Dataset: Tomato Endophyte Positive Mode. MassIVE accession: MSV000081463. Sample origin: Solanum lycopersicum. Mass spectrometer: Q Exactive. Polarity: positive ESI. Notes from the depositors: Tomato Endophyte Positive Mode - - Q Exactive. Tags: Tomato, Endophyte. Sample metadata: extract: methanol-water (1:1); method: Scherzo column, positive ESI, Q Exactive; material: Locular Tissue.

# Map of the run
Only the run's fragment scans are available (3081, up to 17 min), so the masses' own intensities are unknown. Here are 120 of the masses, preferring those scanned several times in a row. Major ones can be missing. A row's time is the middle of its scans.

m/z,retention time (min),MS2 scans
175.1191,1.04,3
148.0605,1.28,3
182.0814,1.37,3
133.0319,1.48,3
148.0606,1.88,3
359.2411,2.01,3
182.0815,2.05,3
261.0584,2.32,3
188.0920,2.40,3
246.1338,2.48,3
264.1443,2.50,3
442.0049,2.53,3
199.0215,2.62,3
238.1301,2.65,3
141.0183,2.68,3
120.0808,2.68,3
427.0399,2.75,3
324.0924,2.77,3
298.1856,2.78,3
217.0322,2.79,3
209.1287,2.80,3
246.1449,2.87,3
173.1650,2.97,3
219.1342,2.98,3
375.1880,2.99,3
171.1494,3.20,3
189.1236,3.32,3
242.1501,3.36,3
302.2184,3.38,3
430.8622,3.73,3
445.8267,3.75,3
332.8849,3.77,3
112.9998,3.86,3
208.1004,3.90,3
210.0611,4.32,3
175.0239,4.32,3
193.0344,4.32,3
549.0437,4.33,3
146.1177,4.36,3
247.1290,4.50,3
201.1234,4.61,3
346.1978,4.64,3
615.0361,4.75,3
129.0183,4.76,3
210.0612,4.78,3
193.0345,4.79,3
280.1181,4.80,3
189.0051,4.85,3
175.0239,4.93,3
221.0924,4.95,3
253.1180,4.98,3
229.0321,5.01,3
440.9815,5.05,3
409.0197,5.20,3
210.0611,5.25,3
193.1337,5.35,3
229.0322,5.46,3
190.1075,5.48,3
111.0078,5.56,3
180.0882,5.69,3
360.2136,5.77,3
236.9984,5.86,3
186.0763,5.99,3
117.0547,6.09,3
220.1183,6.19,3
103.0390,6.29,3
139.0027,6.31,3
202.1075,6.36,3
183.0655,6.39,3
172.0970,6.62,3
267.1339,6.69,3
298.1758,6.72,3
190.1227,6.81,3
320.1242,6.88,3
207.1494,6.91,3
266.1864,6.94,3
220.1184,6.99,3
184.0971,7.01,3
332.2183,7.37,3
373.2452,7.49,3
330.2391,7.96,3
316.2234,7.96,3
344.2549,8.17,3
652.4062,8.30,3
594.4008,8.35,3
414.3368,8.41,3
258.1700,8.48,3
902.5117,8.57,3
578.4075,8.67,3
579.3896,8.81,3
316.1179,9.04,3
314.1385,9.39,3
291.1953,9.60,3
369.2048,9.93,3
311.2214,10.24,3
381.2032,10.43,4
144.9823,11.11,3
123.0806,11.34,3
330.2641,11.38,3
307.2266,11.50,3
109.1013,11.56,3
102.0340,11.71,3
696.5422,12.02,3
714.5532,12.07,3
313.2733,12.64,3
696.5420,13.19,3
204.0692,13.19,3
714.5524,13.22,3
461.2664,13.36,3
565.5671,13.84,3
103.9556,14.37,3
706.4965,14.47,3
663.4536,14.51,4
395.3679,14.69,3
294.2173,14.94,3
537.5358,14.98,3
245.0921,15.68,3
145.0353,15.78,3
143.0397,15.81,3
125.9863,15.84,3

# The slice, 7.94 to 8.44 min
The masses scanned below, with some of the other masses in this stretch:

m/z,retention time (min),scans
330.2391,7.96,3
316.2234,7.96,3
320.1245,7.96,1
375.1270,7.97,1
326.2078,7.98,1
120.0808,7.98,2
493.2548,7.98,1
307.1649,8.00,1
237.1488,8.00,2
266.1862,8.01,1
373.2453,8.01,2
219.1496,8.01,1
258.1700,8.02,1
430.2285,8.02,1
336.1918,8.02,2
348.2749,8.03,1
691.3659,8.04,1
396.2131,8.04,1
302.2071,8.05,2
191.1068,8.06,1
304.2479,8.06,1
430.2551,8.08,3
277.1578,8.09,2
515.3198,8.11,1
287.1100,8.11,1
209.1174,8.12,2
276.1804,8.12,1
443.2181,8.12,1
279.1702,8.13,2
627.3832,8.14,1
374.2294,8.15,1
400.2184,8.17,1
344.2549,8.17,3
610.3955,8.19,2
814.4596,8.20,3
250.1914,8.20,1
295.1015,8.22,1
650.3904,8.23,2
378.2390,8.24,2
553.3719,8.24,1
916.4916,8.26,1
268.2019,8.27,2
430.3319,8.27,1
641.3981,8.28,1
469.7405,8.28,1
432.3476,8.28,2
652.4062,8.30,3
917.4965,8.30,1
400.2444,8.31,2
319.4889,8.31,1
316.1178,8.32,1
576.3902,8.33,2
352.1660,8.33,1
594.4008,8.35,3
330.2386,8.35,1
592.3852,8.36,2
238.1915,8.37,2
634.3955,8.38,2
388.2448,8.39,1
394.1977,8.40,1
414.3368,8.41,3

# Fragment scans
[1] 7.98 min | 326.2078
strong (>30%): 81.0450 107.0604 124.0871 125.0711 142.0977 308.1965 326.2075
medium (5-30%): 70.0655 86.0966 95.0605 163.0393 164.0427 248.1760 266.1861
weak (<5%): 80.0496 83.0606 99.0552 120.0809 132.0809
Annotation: Ion C16H28N3O4+, likely [M+H]+ of C16H27N3O4; structure open. (p = 0.94).
Annotated peaks: 326.2075 C16H28N3O4+ (precursor) | 308.1965 C16H26N3O3+ (loss of H2O) | 266.1861 C14H24N3O2+ (loss of C2H4O2) | 248.1760 C14H22N3O+ (loss of C2H6O3) | 163.0393 C9H7O3+ | 142.0977 C6H12N3O+ | 125.0711 C6H9N2O+ | 124.0871 C6H10N3+ | 107.0604 C6H7N2+ | 95.0605 C5H7N2+ | 86.0966 C5H12N+ | 81.0450 C4H5N2+ | 70.0655 C4H8N+

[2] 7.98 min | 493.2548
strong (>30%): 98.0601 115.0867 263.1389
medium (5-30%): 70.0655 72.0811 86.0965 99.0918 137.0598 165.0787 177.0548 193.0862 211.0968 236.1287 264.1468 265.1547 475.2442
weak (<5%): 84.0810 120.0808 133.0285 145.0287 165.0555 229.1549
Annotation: Ion C25H37N2O8+, likely [M+H]+ of C25H36N2O8; structure open. (p = 0.91).
Annotated peaks: 475.2442 C25H35N2O7+ (loss of H2O) | 265.1547 C14H21N2O3+ | 263.1389 C14H19N2O3+ | 236.1287 C13H18NO3+ | 229.1549 C11H21N2O3+ | 211.0968 C11H15O4+ | 193.0862 C11H13O3+ | 177.0548 C10H9O3+ | 165.0787 C9H11NO2+• | 165.0555 C9H9O3+ | 137.0598 C8H9O2+ | 133.0285 C8H5O2+ | 120.0808 C8H10N+ | 115.0867 C5H11N2O+ | 99.0918 C5H11N2+ | 98.0601 C5H8NO+ | 86.0965 C5H12N+ | 72.0811 C4H10N+ | 70.0655 C4H8N+

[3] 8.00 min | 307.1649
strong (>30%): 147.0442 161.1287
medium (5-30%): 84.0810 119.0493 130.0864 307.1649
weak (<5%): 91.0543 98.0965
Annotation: Ion C16H23N2O4+, likely [M+H]+ of C16H22N2O4; structure open. (p = 0.99).
Annotated peaks: 307.1649 C16H23N2O4+ (precursor) | 161.1287 C7H17N2O2+ | 147.0442 C9H7O2+ | 130.0864 C6H12NO2+ | 119.0493 C8H7O+ | 98.0965 C6H12N+ | 84.0810 C5H10N+

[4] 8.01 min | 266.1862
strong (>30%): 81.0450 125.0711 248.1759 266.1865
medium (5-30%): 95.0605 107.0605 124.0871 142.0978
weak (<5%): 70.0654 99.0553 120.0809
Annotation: Best formula C14H23N3O2 as [M+H]+; not identified further.
Annotated peaks: 266.1865 C14H24N3O2+ (precursor) | 248.1759 C14H22N3O+ (loss of H2O) | 142.0978 C6H12N3O+ | 125.0711 C6H9N2O+ | 124.0871 C6H10N3+ | 107.0605 C6H7N2+ | 95.0605 C5H7N2+ | 81.0450 C4H5N2+

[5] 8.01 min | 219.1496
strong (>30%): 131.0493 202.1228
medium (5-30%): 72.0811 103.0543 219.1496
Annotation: The ion is C13H19N2O+. (p = 1.00).
Annotated peaks: 219.1496 C13H19N2O+ (precursor) | 202.1228 C13H16NO+ (loss of NH3) | 131.0493 C9H7O+ (loss of C4H12N2) | 103.0543 C8H7+ | 72.0811 C4H10N+

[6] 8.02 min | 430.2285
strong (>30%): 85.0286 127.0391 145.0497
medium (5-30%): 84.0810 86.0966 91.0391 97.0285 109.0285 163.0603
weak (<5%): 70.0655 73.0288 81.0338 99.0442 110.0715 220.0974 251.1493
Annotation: Ion C17H36NO11+, likely [M+NH4]+ of C17H32O11; structure open. (p = 0.93). Class: Fatty Acyls.
Ranked candidates for C17H32O11 [M+NH4]+: 0.06 CCCCCOC1OC(CO)C(OC2OC(CO)C(O)C(O)C2O)C(O)C1O | 0.04 CCCC(C)OC1OC(COC2OC(CO)C(O)C(O)C2O)C(O)C(O)C1O | 0.03 Isopentyl gentiobioside, CC(C)CCOC1OC(COC2OC(CO)C(O)C(O)C2O)C(O)C(O)C1O | 0.87 something else
Annotated peaks: 163.0603 C6H11O5+ | 145.0497 C6H9O4+ | 127.0391 C6H7O3+ | 109.0285 C6H5O2+ | 97.0285 C5H5O2+ | 91.0391 C3H7O3+ | 85.0286 C4H5O2+ | 81.0338 C5H5O+

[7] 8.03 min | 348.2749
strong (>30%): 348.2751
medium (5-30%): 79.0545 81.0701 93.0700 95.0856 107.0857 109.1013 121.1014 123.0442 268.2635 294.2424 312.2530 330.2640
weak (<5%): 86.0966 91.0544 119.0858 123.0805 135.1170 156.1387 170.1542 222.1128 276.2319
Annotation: Ion C18H38NO5+, likely [M+H]+ of C18H37NO5; structure open. (p = 0.87).
Annotated peaks: 348.2751 C18H38NO5+ (precursor) | 330.2640 C18H36NO4+ (loss of H2O) | 312.2530 C18H34NO3+ (loss of 2 H2O) | 294.2424 C18H32NO2+ (loss of 3 H2O) | 276.2319 C18H30NO+ | 268.2635 C17H34NO+ (loss of CH4O4) | 170.1542 C10H20NO+ | 156.1387 C9H18NO+ | 135.1170 C10H15+ | 123.0805 C8H11O+ | 123.0442 C7H7O2+ | 121.1014 C9H13+ | 119.0858 C9H11+ | 109.1013 C8H13+ | 107.0857 C8H11+ | 95.0856 C7H11+ | 93.0700 C7H9+ | 91.0544 C7H7+ | 86.0966 C5H12N+ | 81.0701 C6H9+ | 79.0545 C6H7+

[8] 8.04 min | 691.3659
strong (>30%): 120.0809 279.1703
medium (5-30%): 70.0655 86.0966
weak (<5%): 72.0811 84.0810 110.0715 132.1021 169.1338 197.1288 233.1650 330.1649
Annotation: Low-mass fragments fit 120.0809 C8H10N+, 86.0966 C5H12N+, 70.0655 C4H8N+. Commonly read as 120.0809 (phenylalanine immonium), 86.0966 (leucine or isoleucine immonium), though other structures fit. Ranked ion formulas (unconfirmed): C32H55N2O14+ 0.29.

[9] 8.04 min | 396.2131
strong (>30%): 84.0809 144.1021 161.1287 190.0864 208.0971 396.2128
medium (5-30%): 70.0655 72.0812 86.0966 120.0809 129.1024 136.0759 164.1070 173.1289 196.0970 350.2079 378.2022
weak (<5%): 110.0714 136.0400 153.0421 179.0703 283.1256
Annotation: Ion C19H30N3O6+, likely [M+H]+ of C19H29N3O6; structure open. (p = 0.99).
Annotated peaks: 396.2128 C19H30N3O6+ (precursor) | 378.2022 C19H28N3O5+ (loss of H2O) | 350.2079 C18H28N3O4+ (loss of CH2O2) | 208.0971 C11H14NO3+ | 196.0970 C10H14NO3+ | 190.0864 C11H12NO2+ | 173.1289 C8H17N2O2+ | 164.1070 C10H14NO+ | 161.1287 C7H17N2O2+ | 144.1021 C7H14NO2+ | 136.0759 C8H10NO+ | 129.1024 C6H13N2O+ | 120.0809 C8H10N+ | 110.0714 C5H8N3+ | 86.0966 C5H12N+ | 84.0809 C5H10N+ | 72.0812 C4H10N+ | 70.0655 C4H8N+

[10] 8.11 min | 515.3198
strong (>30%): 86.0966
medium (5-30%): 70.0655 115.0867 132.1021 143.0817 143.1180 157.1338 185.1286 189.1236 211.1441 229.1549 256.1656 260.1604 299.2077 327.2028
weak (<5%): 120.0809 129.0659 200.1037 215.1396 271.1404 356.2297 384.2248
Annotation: Low-mass fragments fit 157.1338 C8H17N2O+, 143.1180 C7H15N2O+, 143.0817 C6H11N2O2+, 132.1021 C6H14NO2+, 115.0867 C5H11N2O+, 86.0966 C5H12N+, 70.0655 C4H8N+. Commonly read as 86.0966 (leucine or isoleucine immonium), though other structures fit. Ranked ion formulas (unconfirmed): C23H43N6O7+ 0.17.

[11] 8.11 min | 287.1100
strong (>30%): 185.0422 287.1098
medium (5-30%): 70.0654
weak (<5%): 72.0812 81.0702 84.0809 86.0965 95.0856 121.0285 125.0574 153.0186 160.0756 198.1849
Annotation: Low-mass fragments fit 86.0965 C5H12N+, 72.0812 C4H10N+, 70.0654 C4H8N+.

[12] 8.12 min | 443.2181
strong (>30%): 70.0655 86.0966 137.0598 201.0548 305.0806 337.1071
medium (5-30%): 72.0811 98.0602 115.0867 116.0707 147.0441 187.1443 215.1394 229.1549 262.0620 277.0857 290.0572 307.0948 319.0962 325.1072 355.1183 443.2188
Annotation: Ion formula probably C24H31N2O6+. (p = 0.88).
Annotated peaks: 443.2188 C24H31N2O6+ (precursor) | 355.1183 C20H19O6+ (loss of C4H12N2) | 325.1072 C19H17O5+ | 229.1549 C11H21N2O3+ | 215.1394 C10H19N2O3+ | 201.0548 C12H9O3+ | 187.1443 C9H19N2O2+ | 147.0441 C9H7O2+ | 137.0598 C8H9O2+ | 116.0707 C5H10NO2+ | 115.0867 C5H11N2O+ | 98.0602 C5H8NO+ | 86.0966 C5H12N+ | 72.0811 C4H10N+ | 70.0655 C4H8N+

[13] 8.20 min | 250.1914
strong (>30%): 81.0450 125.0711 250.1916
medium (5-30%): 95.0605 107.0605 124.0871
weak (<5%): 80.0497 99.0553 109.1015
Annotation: Ion formula probably C14H24N3O+. (p = 0.75).
Annotated peaks: 250.1916 C14H24N3O+ (precursor) | 125.0711 C6H9N2O+ | 124.0871 C6H10N3+ | 107.0605 C6H7N2+ | 95.0605 C5H7N2+ | 81.0450 C4H5N2+

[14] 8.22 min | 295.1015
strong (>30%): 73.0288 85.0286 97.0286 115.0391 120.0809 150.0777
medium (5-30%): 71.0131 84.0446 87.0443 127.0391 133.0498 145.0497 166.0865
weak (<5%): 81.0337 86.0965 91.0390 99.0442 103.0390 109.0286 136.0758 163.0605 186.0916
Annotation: Losses from the precursor: C6H10O5 to 133.0498, C6H12O6 to 115.0391. Low-mass fragments fit 150.0777 C6H8N5+, 133.0498 C5H9O4+, 127.0391 C6H7O3+, 115.0391 C5H7O3+, 97.0286 C5H5O2+, 87.0443 C4H7O2+, 85.0286 C4H5O2+, 84.0446 C4H6NO+, 73.0288 C3H5O2+, 71.0131 C3H3O2+. Ranked ion formulas (unconfirmed): C11H19O9+ 0.13. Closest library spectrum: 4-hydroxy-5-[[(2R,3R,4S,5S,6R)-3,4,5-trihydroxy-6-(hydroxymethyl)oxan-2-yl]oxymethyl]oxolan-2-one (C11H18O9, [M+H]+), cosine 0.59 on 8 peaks; too weak to name it. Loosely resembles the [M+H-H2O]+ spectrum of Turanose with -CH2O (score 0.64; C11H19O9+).

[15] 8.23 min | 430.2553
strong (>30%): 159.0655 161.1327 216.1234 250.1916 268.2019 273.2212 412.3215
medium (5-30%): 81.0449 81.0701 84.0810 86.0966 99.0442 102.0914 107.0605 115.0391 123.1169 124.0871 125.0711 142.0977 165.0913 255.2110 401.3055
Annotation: Losses from the precursor: C6H10O5 to 268.2019, C6H12O6 to 250.1916. Low-mass fragments fit 161.1327 C12H17+, 159.0655 C7H11O4+, 142.0977 C6H12N3O+, 125.0711 C6H9N2O+, 124.0871 C6H10N3+, 123.1169 C9H15+, 115.0391 C5H7O3+, 107.0605 C6H7N2+, 102.0914 C5H12NO+, 99.0442 C5H7O2+, 86.0966 C5H12N+, 84.0810 C5H10N+, 81.0701 C6H9+, 81.0449 C4H5N2+. Commonly read as 84.0810 (lysine or pipecolate immonium), though other structures fit. Ranked ion formulas (unconfirmed): C20H36N3O7+ 0.45.

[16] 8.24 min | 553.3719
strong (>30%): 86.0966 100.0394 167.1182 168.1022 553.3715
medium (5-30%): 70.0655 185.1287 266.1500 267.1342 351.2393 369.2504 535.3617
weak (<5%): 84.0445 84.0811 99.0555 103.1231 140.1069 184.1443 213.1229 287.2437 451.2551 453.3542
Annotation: Ion C27H49N6O6+, likely [M+H]+ of C27H48N6O6; structure open. (p = 0.78).
Annotated peaks: 553.3715 C27H49N6O6+ (precursor) | 535.3617 C27H47N6O5+ (loss of H2O) | 451.2551 C22H35N4O6+ | 369.2504 C18H33N4O4+ | 351.2393 C18H31N4O3+ | 287.2437 C14H31N4O2+ | 267.1342 C13H19N2O4+ | 266.1500 C13H20N3O3+ | 185.1287 C9H17N2O2+ | 184.1443 C9H18N3O+ | 168.1022 C9H14NO2+ | 167.1182 C9H15N2O+ | 140.1069 C8H14NO+ | 103.1231 C5H15N2+ | 100.0394 C4H6NO2+ | 99.0555 C4H7N2O+ | 86.0966 C5H12N+ | 70.0655 C4H8N+

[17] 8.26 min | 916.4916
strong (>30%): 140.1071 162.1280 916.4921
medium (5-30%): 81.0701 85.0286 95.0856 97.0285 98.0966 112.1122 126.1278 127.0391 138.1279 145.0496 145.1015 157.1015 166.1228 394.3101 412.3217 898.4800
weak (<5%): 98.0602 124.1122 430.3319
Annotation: Ion C45H74NO18+, likely [M+H]+ of C45H73NO18; structure open. (p = 0.78).
Annotated peaks: 916.4921 C45H74NO18+ (precursor) | 898.4800 C45H72NO17+ (loss of H2O) | 430.3319 C27H44NO3+ | 412.3217 C27H42NO2+ | 394.3101 C27H40NO+ | 166.1228 C10H16NO+ | 162.1280 C11H16N+ | 157.1015 C12H13+ | 145.1015 C11H13+ | 145.0496 C6H9O4+ | 140.1071 C8H14NO+ | 138.1279 C9H16N+ | 127.0391 C6H7O3+ | 126.1278 C8H16N+ | 124.1122 C8H14N+ | 112.1122 C7H14N+ | 98.0966 C6H12N+ | 98.0602 C5H8NO+ | 97.0285 C5H5O2+ | 95.0856 C7H11+ | 85.0286 C4H5O2+ | 81.0701 C6H9+

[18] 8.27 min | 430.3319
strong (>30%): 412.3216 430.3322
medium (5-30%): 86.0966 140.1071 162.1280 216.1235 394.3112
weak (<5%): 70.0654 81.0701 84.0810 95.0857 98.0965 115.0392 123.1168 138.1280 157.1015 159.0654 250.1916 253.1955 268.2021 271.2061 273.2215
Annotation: Ion C27H44NO3+, likely [M+H]+ of C27H43NO3; structure open. (p = 0.78).
Annotated peaks: 430.3322 C27H44NO3+ (precursor) | 412.3216 C27H42NO2+ (loss of H2O) | 394.3112 C27H40NO+ (loss of 2 H2O) | 273.2215 C19H29O+ | 271.2061 C19H27O+ | 253.1955 C19H25+ | 162.1280 C11H16N+ | 157.1015 C12H13+ | 140.1071 C8H14NO+ | 138.1280 C9H16N+ | 123.1168 C9H15+ | 115.0392 C5H7O3+ | 98.0965 C6H12N+ | 95.0857 C7H11+ | 86.0966 C5H12N+ | 84.0810 C5H10N+ | 81.0701 C6H9+ | 70.0654 C4H8N+

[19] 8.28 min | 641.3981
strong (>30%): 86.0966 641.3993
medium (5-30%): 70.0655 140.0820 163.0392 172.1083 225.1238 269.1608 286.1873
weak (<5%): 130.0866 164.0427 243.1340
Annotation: Ion formula probably C29H53N8O8+. (p = 0.66).
Annotated peaks: 641.3993 C29H53N8O8+ (precursor) | 286.1873 C12H24N5O3+ | 225.1238 C11H17N2O3+ | 172.1083 C7H14N3O2+ | 163.0392 C9H7O3+ | 140.0820 C6H10N3O+ | 130.0866 C6H12NO2+ | 86.0966 C5H12N+ | 70.0655 C4H8N+

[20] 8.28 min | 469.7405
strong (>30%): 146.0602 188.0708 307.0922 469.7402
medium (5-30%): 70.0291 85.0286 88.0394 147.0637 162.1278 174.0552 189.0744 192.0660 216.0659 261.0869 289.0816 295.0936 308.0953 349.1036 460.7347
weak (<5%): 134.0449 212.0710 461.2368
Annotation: Low-mass fragments fit 162.1278 C11H16N+, 88.0394 C3H6NO2+, 85.0286 C4H5O2+, 70.0291 C3H4NO+.

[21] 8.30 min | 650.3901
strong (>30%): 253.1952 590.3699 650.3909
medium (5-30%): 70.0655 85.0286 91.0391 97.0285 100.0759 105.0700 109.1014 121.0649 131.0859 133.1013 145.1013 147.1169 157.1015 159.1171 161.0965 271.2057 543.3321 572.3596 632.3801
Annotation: Ion C35H56NO10+, likely [M+H]+ of C35H55NO10; structure open. (p = 0.74).
Annotated peaks: 650.3909 C35H56NO10+ (precursor) | 632.3801 C35H54NO9+ (loss of H2O) | 590.3699 C33H52NO8+ (loss of C2H4O2) | 572.3596 C33H50NO7+ (loss of C2H6O3) | 543.3321 C32H47O7+ | 271.2057 C19H27O+ | 253.1952 C19H25+ | 161.0965 C11H13O+ | 159.1171 C12H15+ | 157.1015 C12H13+ | 147.1169 C11H15+ | 145.1013 C11H13+ | 133.1013 C10H13+ | 131.0859 C10H11+ | 121.0649 C8H9O+ | 109.1014 C8H13+ | 105.0700 C8H9+ | 100.0759 C5H10NO+ | 97.0285 C5H5O2+ | 91.0391 C3H7O3+ | 85.0286 C4H5O2+ | 70.0655 C4H8N+

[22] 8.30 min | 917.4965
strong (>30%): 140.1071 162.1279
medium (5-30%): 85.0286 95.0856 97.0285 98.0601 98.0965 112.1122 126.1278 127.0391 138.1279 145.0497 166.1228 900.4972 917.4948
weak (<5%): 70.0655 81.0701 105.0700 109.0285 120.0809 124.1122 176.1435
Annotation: Ion formula probably C45H74NO18+. What was isolated is the M+1 isotope of that ion. (p = 0.66)

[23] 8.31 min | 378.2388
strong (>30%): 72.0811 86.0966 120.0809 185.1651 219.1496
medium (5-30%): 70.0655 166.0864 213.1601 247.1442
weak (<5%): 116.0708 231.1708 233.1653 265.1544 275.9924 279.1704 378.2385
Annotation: Ion C20H32N3O4+, likely [M+H]+ of C20H31N3O4; structure open. (p = 0.98).
Ranked candidates for C20H31N3O4 [M+H]+: 0.19 Val-Leu-Phe, CC(C)CC(NC(=O)C(N)C(C)C)C(=O)NC(Cc1ccccc1)C(=O)O | 0.08 Val-Ile-Phe, CCC(C)C(NC(=O)C(N)C(C)C)C(=O)NC(Cc1ccccc1)C(=O)O | 0.73 something else
Annotated peaks: 378.2385 C20H32N3O4+ (precursor) | 247.1442 C14H19N2O2+ | 233.1653 C14H21N2O+ | 219.1496 C13H19N2O+ | 213.1601 C11H21N2O2+ | 185.1651 C10H21N2O+ | 166.0864 C9H12NO2+ | 120.0809 C8H10N+ | 86.0966 C5H12N+ | 72.0811 C4H10N+ | 70.0655 C4H8N+

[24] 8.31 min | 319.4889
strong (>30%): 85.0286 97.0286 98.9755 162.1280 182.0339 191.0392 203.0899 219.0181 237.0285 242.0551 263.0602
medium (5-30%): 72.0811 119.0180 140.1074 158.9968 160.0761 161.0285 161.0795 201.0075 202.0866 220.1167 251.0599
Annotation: Low-mass fragments fit 97.0286 C5H5O2+, 85.0286 C4H5O2+, 72.0811 C4H10N+.

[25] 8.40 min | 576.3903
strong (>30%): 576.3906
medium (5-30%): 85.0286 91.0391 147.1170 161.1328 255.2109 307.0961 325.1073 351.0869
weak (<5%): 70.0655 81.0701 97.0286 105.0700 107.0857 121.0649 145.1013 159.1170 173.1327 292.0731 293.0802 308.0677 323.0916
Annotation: Ion C33H54NO7+, likely [M+H]+ of C33H53NO7; structure open. This scan alone may not settle the call. (p = 0.86).
Ranked candidates for C33H53NO7 [M+H]+: 0.31 3beta-{O-glucopyranosyloxy}-22alphaN-spirosol-5-ene, CC1CCC2(NC1)OC1CC3C4CC=C5CC(OC6OC(CO)C(O)C(O)C6O)CCC5(C)C4CCC3(C)C1C2C | 0.04 CC1CC(O)C2C(C)C3C(CC4C5CC=C6CC(OC7OC(CO)C(O)C(O)C7O)CCC6(C)C5CCC43C)N2C1 | 0.65 something else
Annotated peaks: 576.3906 C33H54NO7+ (precursor) | 307.0961 C19H15O4+ | 293.0802 C18H13O4+ | 255.2109 C19H27+ | 173.1327 C13H17+ | 161.1328 C12H17+ | 159.1170 C12H15+ | 147.1170 C11H15+ | 145.1013 C11H13+ | 121.0649 C8H9O+ | 107.0857 C8H11+ | 105.0700 C8H9+ | 97.0286 C5H5O2+ | 91.0391 C3H7O3+ | 85.0286 C4H5O2+ | 81.0701 C6H9+ | 70.0655 C4H8N+

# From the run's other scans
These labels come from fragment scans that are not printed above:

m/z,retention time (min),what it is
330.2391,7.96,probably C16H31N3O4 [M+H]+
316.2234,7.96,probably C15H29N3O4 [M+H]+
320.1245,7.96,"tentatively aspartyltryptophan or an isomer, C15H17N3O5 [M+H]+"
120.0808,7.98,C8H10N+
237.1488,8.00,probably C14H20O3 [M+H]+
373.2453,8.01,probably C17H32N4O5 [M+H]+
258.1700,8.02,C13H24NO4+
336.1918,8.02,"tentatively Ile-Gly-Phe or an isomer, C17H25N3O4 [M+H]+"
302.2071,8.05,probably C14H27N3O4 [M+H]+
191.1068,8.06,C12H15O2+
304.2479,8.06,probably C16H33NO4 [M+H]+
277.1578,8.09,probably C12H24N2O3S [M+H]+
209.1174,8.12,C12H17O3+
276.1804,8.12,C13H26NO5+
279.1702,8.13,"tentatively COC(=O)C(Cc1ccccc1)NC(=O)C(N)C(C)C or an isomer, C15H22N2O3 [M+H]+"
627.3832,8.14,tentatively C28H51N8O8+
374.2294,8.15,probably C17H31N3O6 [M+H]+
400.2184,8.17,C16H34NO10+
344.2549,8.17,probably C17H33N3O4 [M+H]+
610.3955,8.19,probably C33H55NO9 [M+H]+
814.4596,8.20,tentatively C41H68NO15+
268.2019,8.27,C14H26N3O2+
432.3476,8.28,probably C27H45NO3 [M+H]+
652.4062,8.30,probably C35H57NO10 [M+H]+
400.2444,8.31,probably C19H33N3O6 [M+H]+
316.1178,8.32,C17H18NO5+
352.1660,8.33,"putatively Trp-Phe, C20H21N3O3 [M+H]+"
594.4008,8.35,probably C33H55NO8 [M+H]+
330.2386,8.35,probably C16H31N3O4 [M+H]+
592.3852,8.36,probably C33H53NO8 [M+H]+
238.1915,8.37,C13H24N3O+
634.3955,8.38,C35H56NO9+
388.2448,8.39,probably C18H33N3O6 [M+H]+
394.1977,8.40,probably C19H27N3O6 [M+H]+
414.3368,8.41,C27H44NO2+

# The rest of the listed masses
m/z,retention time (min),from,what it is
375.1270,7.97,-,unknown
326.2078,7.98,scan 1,probably C16H27N3O4 [M+H]+
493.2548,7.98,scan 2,probably C25H36N2O8 [M+H]+
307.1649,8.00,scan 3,probably C16H22N2O4 [M+H]+
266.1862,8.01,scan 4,probably C14H23N3O2 [M+H]+
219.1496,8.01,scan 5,C13H19N2O+
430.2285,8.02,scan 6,probably C17H32O11 [M+NH4]+
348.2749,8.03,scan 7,probably C18H37NO5 [M+H]+
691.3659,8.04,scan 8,unknown
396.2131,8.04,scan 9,probably C19H29N3O6 [M+H]+
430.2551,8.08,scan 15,unknown
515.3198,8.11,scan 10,unknown
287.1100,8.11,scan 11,unknown
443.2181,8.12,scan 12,tentatively C24H31N2O6+
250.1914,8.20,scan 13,tentatively C14H24N3O+
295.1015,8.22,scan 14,unknown
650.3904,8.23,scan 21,probably C35H55NO10 [M+H]+
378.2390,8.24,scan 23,probably C20H31N3O4 [M+H]+
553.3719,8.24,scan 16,probably C27H48N6O6 [M+H]+
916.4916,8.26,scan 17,probably C45H73NO18 [M+H]+
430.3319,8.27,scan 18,probably C27H43NO3 [M+H]+
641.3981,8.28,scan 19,tentatively C29H53N8O8+
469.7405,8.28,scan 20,unknown
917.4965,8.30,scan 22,perhaps an isotope peak of C45H74NO18+
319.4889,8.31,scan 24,unknown
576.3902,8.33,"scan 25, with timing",probably [M+H-H2O]+ of the molecule that gives 594.4008 (C33H55NO8)

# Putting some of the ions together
- At 8.35 min, 2 masses probably come from one molecule, C33H55NO8: 594.4008 [M+H]+ and 576.3902 [M+H-H2O]+.